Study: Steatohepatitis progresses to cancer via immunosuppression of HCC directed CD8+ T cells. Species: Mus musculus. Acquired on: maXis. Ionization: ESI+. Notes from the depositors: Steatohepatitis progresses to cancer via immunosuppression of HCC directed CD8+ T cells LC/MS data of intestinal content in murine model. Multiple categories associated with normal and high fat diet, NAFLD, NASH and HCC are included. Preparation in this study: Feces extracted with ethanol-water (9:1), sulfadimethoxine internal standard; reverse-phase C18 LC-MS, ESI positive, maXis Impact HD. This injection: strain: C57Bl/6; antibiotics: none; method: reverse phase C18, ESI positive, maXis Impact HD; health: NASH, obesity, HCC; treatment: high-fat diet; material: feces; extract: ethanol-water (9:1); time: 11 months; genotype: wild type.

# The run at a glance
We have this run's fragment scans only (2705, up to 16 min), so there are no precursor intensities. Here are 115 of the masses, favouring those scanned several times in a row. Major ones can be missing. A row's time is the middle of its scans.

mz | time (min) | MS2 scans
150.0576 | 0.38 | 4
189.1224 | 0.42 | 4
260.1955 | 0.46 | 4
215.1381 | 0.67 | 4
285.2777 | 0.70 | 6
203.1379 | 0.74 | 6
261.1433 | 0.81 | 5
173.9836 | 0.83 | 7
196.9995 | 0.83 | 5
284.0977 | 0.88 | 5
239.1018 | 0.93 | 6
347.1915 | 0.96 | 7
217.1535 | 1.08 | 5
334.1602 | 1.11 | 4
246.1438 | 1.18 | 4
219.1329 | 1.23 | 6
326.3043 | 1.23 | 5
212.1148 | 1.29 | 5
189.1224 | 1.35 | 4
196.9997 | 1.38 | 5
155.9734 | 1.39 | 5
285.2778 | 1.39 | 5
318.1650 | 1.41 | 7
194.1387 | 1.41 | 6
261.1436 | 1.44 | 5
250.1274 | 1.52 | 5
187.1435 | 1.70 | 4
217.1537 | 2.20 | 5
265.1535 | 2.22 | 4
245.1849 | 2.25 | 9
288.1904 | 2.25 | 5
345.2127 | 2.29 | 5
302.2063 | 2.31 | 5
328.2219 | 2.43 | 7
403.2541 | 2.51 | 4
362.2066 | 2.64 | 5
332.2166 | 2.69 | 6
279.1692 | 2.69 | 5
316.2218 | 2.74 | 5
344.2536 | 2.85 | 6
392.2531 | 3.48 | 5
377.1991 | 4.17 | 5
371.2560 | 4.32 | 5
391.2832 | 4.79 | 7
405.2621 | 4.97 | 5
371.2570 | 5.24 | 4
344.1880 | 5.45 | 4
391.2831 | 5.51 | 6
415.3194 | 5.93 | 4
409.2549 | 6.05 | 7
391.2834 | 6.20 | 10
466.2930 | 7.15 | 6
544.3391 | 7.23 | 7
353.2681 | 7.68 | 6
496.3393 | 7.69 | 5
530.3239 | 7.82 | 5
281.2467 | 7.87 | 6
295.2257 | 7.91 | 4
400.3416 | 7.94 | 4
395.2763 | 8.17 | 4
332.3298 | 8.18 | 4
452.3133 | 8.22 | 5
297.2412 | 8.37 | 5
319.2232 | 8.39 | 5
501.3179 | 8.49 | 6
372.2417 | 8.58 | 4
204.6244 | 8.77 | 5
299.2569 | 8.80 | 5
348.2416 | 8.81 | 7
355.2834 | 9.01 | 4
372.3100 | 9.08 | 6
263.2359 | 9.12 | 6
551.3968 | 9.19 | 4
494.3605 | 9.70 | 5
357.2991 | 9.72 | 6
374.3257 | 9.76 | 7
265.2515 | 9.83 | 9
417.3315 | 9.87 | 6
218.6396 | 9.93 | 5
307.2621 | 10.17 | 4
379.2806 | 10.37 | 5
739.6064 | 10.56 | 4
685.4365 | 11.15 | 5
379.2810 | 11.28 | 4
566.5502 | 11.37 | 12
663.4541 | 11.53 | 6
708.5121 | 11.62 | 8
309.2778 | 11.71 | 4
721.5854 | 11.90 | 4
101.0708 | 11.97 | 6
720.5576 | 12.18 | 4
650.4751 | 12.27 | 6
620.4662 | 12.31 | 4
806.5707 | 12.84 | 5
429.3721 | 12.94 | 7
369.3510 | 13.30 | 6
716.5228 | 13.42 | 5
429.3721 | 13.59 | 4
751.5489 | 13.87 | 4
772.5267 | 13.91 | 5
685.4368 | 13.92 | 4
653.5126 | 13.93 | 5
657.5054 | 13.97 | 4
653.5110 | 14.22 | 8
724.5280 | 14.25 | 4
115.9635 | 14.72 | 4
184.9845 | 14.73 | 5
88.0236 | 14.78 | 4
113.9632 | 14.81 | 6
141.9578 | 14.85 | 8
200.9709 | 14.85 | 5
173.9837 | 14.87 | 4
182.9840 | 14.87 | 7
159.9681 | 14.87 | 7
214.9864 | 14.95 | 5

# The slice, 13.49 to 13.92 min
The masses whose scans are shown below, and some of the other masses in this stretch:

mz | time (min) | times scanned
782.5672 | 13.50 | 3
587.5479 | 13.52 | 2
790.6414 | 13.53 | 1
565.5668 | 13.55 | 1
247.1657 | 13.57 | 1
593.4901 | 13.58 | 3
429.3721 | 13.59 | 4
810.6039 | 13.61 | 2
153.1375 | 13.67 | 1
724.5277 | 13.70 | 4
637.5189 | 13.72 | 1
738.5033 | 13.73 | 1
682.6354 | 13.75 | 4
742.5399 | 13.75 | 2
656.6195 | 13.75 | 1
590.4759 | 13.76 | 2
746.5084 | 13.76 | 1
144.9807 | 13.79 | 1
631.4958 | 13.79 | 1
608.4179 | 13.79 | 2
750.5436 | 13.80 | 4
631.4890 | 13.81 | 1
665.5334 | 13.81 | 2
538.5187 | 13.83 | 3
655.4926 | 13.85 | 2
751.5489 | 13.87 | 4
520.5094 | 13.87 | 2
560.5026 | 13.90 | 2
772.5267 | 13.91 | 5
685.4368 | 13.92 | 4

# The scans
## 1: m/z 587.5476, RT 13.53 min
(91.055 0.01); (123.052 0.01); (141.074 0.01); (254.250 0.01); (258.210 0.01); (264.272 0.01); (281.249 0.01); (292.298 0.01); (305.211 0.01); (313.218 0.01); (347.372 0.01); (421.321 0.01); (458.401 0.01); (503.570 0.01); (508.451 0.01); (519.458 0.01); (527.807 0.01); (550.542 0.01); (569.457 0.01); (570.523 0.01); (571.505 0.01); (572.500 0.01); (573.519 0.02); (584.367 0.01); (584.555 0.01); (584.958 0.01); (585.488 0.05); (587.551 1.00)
Ion formula probably C36H72N2NaO2+. Another ion of the same compound would help confirm this.

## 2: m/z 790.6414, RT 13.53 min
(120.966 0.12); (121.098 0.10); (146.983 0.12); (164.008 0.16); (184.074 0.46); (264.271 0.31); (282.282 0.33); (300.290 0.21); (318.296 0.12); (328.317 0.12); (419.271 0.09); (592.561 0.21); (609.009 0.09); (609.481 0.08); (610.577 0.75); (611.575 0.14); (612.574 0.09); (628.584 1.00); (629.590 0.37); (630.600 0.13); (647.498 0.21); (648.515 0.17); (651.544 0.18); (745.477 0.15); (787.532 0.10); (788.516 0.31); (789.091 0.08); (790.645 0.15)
Losses from the precursor: C6H12O6 to 610.577. Formula: undetermined. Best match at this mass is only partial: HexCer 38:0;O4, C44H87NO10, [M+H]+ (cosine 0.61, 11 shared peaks). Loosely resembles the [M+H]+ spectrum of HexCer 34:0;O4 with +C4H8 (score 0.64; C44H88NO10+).

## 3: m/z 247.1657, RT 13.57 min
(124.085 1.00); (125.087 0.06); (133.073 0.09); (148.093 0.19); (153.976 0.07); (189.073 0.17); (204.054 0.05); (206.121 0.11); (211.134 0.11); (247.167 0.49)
Ion formula probably C12H19N6+. This scan alone may not settle the call.
Annotated peaks: 247.167 C12H19N6+ precursor; 124.085 C6H10N3+

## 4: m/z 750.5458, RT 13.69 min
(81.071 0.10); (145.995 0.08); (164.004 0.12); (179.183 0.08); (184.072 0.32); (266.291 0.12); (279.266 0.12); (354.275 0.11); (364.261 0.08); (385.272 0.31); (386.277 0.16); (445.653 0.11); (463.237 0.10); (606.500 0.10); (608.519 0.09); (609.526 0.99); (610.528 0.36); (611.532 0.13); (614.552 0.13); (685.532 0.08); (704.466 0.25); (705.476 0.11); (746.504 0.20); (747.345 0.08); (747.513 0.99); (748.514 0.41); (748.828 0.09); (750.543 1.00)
Ion formula probably C43H77NO7P+. This scan alone may not settle the call.

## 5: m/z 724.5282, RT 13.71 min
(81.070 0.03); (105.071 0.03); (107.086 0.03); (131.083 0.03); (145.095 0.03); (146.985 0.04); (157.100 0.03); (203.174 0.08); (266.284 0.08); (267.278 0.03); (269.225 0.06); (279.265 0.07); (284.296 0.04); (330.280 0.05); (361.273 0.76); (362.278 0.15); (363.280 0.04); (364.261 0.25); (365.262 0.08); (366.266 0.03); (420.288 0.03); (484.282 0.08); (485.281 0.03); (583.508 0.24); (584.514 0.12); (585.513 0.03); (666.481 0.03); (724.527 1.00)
Tentatively the lipid PE O-36:5 (C41H74NO7P, [M+H]+).
Annotated peaks: 724.527 C41H75NO7P+ precursor; 583.508 C39H67O3+; 484.282 C25H43NO6P+; 420.288 C21H43NO5P+; 361.273 C23H37O3+; 330.280 C22H36NO+; 284.296 C18H38NO+; 269.225 C20H29+; 266.284 C18H36N+; 146.985 C4H4O4P+; 81.070 C6H9+

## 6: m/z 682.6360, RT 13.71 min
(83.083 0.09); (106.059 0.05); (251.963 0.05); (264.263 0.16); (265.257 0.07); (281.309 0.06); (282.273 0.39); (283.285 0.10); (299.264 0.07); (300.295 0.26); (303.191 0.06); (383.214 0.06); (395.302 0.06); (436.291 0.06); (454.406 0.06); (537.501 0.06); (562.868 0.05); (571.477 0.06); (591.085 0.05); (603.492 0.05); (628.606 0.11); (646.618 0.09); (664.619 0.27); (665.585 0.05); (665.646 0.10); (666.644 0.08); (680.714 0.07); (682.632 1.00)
Ion formula probably C42H84NO5+.

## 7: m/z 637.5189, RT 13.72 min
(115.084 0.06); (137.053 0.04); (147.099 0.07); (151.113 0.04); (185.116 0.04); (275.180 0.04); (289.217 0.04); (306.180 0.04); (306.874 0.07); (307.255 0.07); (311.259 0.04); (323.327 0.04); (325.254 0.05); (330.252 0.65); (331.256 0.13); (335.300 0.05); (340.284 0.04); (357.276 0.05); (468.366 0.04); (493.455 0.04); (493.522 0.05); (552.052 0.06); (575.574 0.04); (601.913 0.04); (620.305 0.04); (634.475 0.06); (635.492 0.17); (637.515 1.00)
Ion formula probably C40H70NaO4+. Another ion of the same compound would help confirm this.
Annotated peaks: 637.515 C40H70NaO4+ precursor; 493.455 C30H62NaO3+; 325.254 C23H33O+; 311.259 C19H35O3+; 289.217 C19H29O2+; 275.180 C21H23+; 185.116 C10H17O3+

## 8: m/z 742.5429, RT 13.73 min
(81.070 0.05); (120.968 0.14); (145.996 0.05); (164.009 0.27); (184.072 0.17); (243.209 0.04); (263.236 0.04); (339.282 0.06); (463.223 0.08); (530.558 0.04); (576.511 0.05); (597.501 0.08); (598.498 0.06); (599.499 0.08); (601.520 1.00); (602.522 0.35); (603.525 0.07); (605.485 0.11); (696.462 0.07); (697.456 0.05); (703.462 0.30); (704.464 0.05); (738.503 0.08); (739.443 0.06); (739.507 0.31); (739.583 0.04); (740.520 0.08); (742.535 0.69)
Ion formula probably C41H77NO8P+.
Annotated peaks: 742.535 C41H77NO8P+ precursor; 601.520 C39H69O4+; 599.499 C39H67O4+; 597.501 C36H70O4P+; 263.236 C18H31O+; 184.072 C5H15NO4P+; 120.968 C2H2O4P+; 81.070 C6H9+

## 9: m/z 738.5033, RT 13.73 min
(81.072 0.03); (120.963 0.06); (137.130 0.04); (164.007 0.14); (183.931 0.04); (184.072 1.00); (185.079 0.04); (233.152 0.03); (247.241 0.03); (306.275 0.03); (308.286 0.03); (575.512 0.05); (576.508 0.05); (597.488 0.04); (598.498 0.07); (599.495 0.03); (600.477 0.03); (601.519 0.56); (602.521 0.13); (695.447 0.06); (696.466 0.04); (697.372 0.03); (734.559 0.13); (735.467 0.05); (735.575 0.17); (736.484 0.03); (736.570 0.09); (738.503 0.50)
Composition C39H74NNaO8P+; not identified further. Likely class: Glycerophospholipids. Another ion of the same compound would help confirm this.
Annotated peaks: 738.503 C39H74NNaO8P+ precursor; 575.512 C34H72O4P+; 164.007 C2H8NNaO4P+

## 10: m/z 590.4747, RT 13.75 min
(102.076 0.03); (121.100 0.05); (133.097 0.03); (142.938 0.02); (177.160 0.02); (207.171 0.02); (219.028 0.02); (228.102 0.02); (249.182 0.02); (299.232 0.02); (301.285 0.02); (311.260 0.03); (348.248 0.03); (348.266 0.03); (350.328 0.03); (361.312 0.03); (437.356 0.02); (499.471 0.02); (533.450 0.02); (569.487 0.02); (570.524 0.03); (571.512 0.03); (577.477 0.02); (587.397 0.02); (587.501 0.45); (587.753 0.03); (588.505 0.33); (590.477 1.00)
Ion formula probably C34H65NNaO5+. This scan alone may not settle the call.

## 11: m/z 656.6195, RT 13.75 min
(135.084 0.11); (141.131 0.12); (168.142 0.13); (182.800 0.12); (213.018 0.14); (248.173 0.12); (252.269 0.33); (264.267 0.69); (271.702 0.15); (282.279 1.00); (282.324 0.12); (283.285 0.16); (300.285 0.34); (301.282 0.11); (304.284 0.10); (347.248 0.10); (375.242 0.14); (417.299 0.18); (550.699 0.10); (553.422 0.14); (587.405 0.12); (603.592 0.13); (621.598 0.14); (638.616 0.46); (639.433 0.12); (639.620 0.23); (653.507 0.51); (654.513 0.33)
Probably Cer 40:0;O4, C40H81NO5, as [M+H]+.

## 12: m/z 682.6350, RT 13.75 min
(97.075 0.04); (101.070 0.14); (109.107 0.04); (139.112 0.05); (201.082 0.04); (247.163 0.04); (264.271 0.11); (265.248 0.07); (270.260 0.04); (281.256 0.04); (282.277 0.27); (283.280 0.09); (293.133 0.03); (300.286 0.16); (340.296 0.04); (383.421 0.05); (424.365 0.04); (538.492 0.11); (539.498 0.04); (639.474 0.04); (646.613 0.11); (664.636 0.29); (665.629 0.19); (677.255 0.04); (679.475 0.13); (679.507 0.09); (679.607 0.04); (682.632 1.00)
Ion formula probably C42H84NO5+.

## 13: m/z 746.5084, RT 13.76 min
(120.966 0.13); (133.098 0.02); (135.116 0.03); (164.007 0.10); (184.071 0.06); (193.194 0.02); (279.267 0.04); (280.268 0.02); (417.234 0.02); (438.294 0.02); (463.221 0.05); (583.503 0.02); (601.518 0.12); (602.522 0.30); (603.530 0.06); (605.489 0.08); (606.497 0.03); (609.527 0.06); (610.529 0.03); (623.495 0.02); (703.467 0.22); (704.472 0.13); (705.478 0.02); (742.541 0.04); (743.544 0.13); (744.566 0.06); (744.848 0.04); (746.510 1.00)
Comes out with scan 5, and the two masses fit one molecule, C41H74NO7P, as [M+H]+ there and [M+Na]+ here. So this ion is probably C41H74NNaO7P+.
Annotated peaks: 746.510 C41H74NNaO7P+ precursor; 704.472 C39H70NaO7P+•; 703.467 C39H69NaO7P+ (C2H5N lost); 463.221 C23H37NaO6P+; 417.234 C19H39NaO6P+; 193.194 C14H25+; 164.007 C2H8NNaO4P+; 135.116 C10H15+

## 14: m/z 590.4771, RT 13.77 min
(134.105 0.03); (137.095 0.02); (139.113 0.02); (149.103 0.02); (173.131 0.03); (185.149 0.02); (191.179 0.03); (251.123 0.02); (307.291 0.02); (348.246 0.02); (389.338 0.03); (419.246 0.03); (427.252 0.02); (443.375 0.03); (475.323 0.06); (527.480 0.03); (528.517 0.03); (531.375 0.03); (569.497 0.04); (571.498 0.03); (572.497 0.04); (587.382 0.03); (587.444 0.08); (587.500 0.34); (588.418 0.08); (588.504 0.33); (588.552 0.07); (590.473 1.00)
Ion formula probably C34H65NNaO5+. This scan alone may not settle the call.

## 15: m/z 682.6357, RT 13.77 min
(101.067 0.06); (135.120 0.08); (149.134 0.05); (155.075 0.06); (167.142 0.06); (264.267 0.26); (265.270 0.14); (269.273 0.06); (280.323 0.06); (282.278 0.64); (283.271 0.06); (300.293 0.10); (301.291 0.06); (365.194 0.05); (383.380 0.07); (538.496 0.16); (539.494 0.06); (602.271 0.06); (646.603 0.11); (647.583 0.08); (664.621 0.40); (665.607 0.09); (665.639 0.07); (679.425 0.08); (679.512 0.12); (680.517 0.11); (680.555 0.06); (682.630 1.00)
Tentatively the lipid Cer 42:1;O4 (C42H83NO5, [M+H]+).
Annotated peaks: 682.630 C42H84NO5+ precursor; 665.607 C42H81O5+ (NH3 lost); 664.621 C42H82NO4+ (H2O lost); 282.278 C18H36NO+; 264.267 C18H34N+; 167.142 C11H19O+

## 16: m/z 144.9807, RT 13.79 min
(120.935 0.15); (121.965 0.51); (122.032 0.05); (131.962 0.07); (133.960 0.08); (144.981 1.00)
Ion formula probably C2H7ClO3P+.

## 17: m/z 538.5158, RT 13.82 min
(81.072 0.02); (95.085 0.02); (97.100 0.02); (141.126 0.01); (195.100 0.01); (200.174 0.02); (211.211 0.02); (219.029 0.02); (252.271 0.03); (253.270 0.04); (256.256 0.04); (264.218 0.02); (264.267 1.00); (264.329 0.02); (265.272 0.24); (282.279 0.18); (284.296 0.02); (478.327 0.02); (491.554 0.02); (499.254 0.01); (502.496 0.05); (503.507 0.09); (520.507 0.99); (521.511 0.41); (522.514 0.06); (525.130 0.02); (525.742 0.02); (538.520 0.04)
Fragments are those of a ceramide. Mass fits Cer 18:1;O2/16:0, C34H67NO3, as [M+H]+.
Annotated peaks: 538.520 C34H68NO3+ precursor; 520.507 C34H66NO2+ (H2O lost); 502.496 C34H64NO+ (2 H2O lost); 282.279 C18H36NO+; 264.267 C18H34N+

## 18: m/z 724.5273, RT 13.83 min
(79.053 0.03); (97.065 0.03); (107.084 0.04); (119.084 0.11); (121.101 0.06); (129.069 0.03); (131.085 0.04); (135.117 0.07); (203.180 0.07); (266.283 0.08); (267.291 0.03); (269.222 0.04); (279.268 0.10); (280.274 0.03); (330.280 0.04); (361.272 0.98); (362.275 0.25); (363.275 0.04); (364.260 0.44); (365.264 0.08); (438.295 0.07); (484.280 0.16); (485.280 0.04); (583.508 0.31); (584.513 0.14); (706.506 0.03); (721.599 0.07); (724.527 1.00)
Tentatively the lipid PE O-36:5 (C41H74NO7P, [M+H]+).
Annotated peaks: 724.527 C41H75NO7P+ precursor; 583.508 C39H67O3+; 484.280 C25H43NO6P+; 438.295 C21H45NO6P+; 361.272 C23H37O3+; 279.268 C19H35O+; 266.283 C18H36N+; 203.180 C15H23+; 135.117 C10H15+; 121.101 C9H13+; 119.084 C9H11+

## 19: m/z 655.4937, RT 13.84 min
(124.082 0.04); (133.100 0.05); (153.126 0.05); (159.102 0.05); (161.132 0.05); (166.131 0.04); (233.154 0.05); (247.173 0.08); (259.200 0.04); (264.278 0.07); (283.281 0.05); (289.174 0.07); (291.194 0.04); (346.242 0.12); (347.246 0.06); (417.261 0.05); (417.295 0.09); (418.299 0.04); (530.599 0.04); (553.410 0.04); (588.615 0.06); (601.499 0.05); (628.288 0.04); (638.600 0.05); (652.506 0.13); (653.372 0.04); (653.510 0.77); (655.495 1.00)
Fragments with one fitting formula: 161.132 C12H17+, 159.102 C8H15O3+. Formula: undetermined. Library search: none.

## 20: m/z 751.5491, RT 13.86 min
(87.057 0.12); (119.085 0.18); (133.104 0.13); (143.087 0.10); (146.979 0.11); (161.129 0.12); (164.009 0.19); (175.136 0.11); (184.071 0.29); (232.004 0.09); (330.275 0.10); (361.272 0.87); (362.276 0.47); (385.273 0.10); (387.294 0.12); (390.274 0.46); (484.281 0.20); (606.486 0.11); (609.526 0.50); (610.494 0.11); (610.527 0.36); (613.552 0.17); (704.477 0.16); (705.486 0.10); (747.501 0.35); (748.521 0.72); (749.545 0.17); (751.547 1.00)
Ion formula probably C43H77NO7P+. The selected precursor is its M+1 isotope peak.

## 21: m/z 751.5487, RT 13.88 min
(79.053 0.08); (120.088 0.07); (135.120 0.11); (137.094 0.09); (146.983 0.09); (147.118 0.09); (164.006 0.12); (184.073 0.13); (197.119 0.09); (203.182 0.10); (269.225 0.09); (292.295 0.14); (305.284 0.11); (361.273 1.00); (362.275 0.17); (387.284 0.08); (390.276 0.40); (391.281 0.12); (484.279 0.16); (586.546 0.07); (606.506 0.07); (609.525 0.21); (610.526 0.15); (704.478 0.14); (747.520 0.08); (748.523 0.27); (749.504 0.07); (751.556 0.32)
Ion formula probably C43H77NO7P+. The selected precursor is its M+1 isotope peak.

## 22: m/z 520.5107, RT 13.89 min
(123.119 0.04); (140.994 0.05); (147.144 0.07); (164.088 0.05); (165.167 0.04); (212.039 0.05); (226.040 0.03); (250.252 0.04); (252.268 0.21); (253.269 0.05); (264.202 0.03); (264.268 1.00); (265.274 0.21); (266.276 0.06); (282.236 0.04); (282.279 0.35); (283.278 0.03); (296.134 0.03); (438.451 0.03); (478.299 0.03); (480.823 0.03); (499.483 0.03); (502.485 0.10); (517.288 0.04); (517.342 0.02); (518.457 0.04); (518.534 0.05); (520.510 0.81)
Comes out with scan 17, and the two masses fit one molecule, C34H67NO3, as [M+H]+ there and [M+H-H2O]+ here. Probably Cer 34:1;O2, C34H67NO3, as [M+H-H2O]+.
Annotated peaks: 520.510 C34H66NO2+ precursor; 282.279 C18H36NO+; 264.268 C18H34N+; 252.268 C17H34N+

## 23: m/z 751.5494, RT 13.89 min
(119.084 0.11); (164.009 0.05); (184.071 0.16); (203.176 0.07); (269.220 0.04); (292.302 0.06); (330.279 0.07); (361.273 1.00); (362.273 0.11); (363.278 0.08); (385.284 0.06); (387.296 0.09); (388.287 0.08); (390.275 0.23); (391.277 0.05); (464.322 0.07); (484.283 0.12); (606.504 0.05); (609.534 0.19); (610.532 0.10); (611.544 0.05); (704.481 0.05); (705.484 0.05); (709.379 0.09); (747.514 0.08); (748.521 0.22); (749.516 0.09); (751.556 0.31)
Ion formula probably C43H77NO7P+. The selected precursor is its M+1 isotope peak.

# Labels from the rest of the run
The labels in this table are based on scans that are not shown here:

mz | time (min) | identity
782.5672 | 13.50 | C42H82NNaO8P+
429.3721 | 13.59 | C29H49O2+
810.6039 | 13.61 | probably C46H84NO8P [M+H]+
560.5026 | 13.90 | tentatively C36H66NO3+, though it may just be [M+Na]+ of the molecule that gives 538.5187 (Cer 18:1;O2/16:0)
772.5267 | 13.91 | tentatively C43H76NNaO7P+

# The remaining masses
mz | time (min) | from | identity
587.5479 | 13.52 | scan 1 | tentatively C36H72N2NaO2+
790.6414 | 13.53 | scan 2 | not assigned
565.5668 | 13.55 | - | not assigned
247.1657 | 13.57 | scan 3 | tentatively C12H19N6+
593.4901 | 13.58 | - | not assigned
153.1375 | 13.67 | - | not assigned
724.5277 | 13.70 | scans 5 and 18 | tentatively PE O-36:5, C41H74NO7P [M+H]+
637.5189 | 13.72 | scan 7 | tentatively C40H70NaO4+
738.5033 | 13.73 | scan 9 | probably C39H74NNaO8P+
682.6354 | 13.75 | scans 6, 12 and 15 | tentatively Cer 42:1;O4, C42H83NO5 [M+H]+
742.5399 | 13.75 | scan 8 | tentatively C41H77NO8P+
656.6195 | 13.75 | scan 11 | likely Cer 40:0;O4, C40H81NO5 [M+H]+
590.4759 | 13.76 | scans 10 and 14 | tentatively C34H65NNaO5+
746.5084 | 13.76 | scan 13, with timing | probably [M+Na]+ of the molecule that gives 724.5277 (tentatively PE O-36:5)
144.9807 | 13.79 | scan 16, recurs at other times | tentatively C2H7ClO3P+ (perhaps background, or a peak's tail)
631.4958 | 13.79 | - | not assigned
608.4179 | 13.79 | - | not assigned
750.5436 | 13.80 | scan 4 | tentatively C43H77NO7P+
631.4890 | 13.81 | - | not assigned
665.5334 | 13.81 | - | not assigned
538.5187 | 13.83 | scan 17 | Cer 18:1;O2/16:0, C34H67NO3 [M+H]+
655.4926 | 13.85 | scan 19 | not assigned
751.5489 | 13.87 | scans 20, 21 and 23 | perhaps an isotope peak of C43H77NO7P+
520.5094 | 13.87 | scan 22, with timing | probably [M+H-H2O]+ of the molecule that gives 538.5187 (Cer 18:1;O2/16:0)
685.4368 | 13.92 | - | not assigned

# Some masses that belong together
- At 13.70 min, 2 masses probably come from one molecule, tentatively PE O-36:5 (C41H74NO7P): 724.5277 [M+H]+ and 746.5084 [M+Na]+.
- At 13.83 min, 2 masses probably come from one molecule, Cer 18:1;O2/16:0 (C34H67NO3): 538.5187 [M+H]+ and 520.5094 [M+H-H2O]+.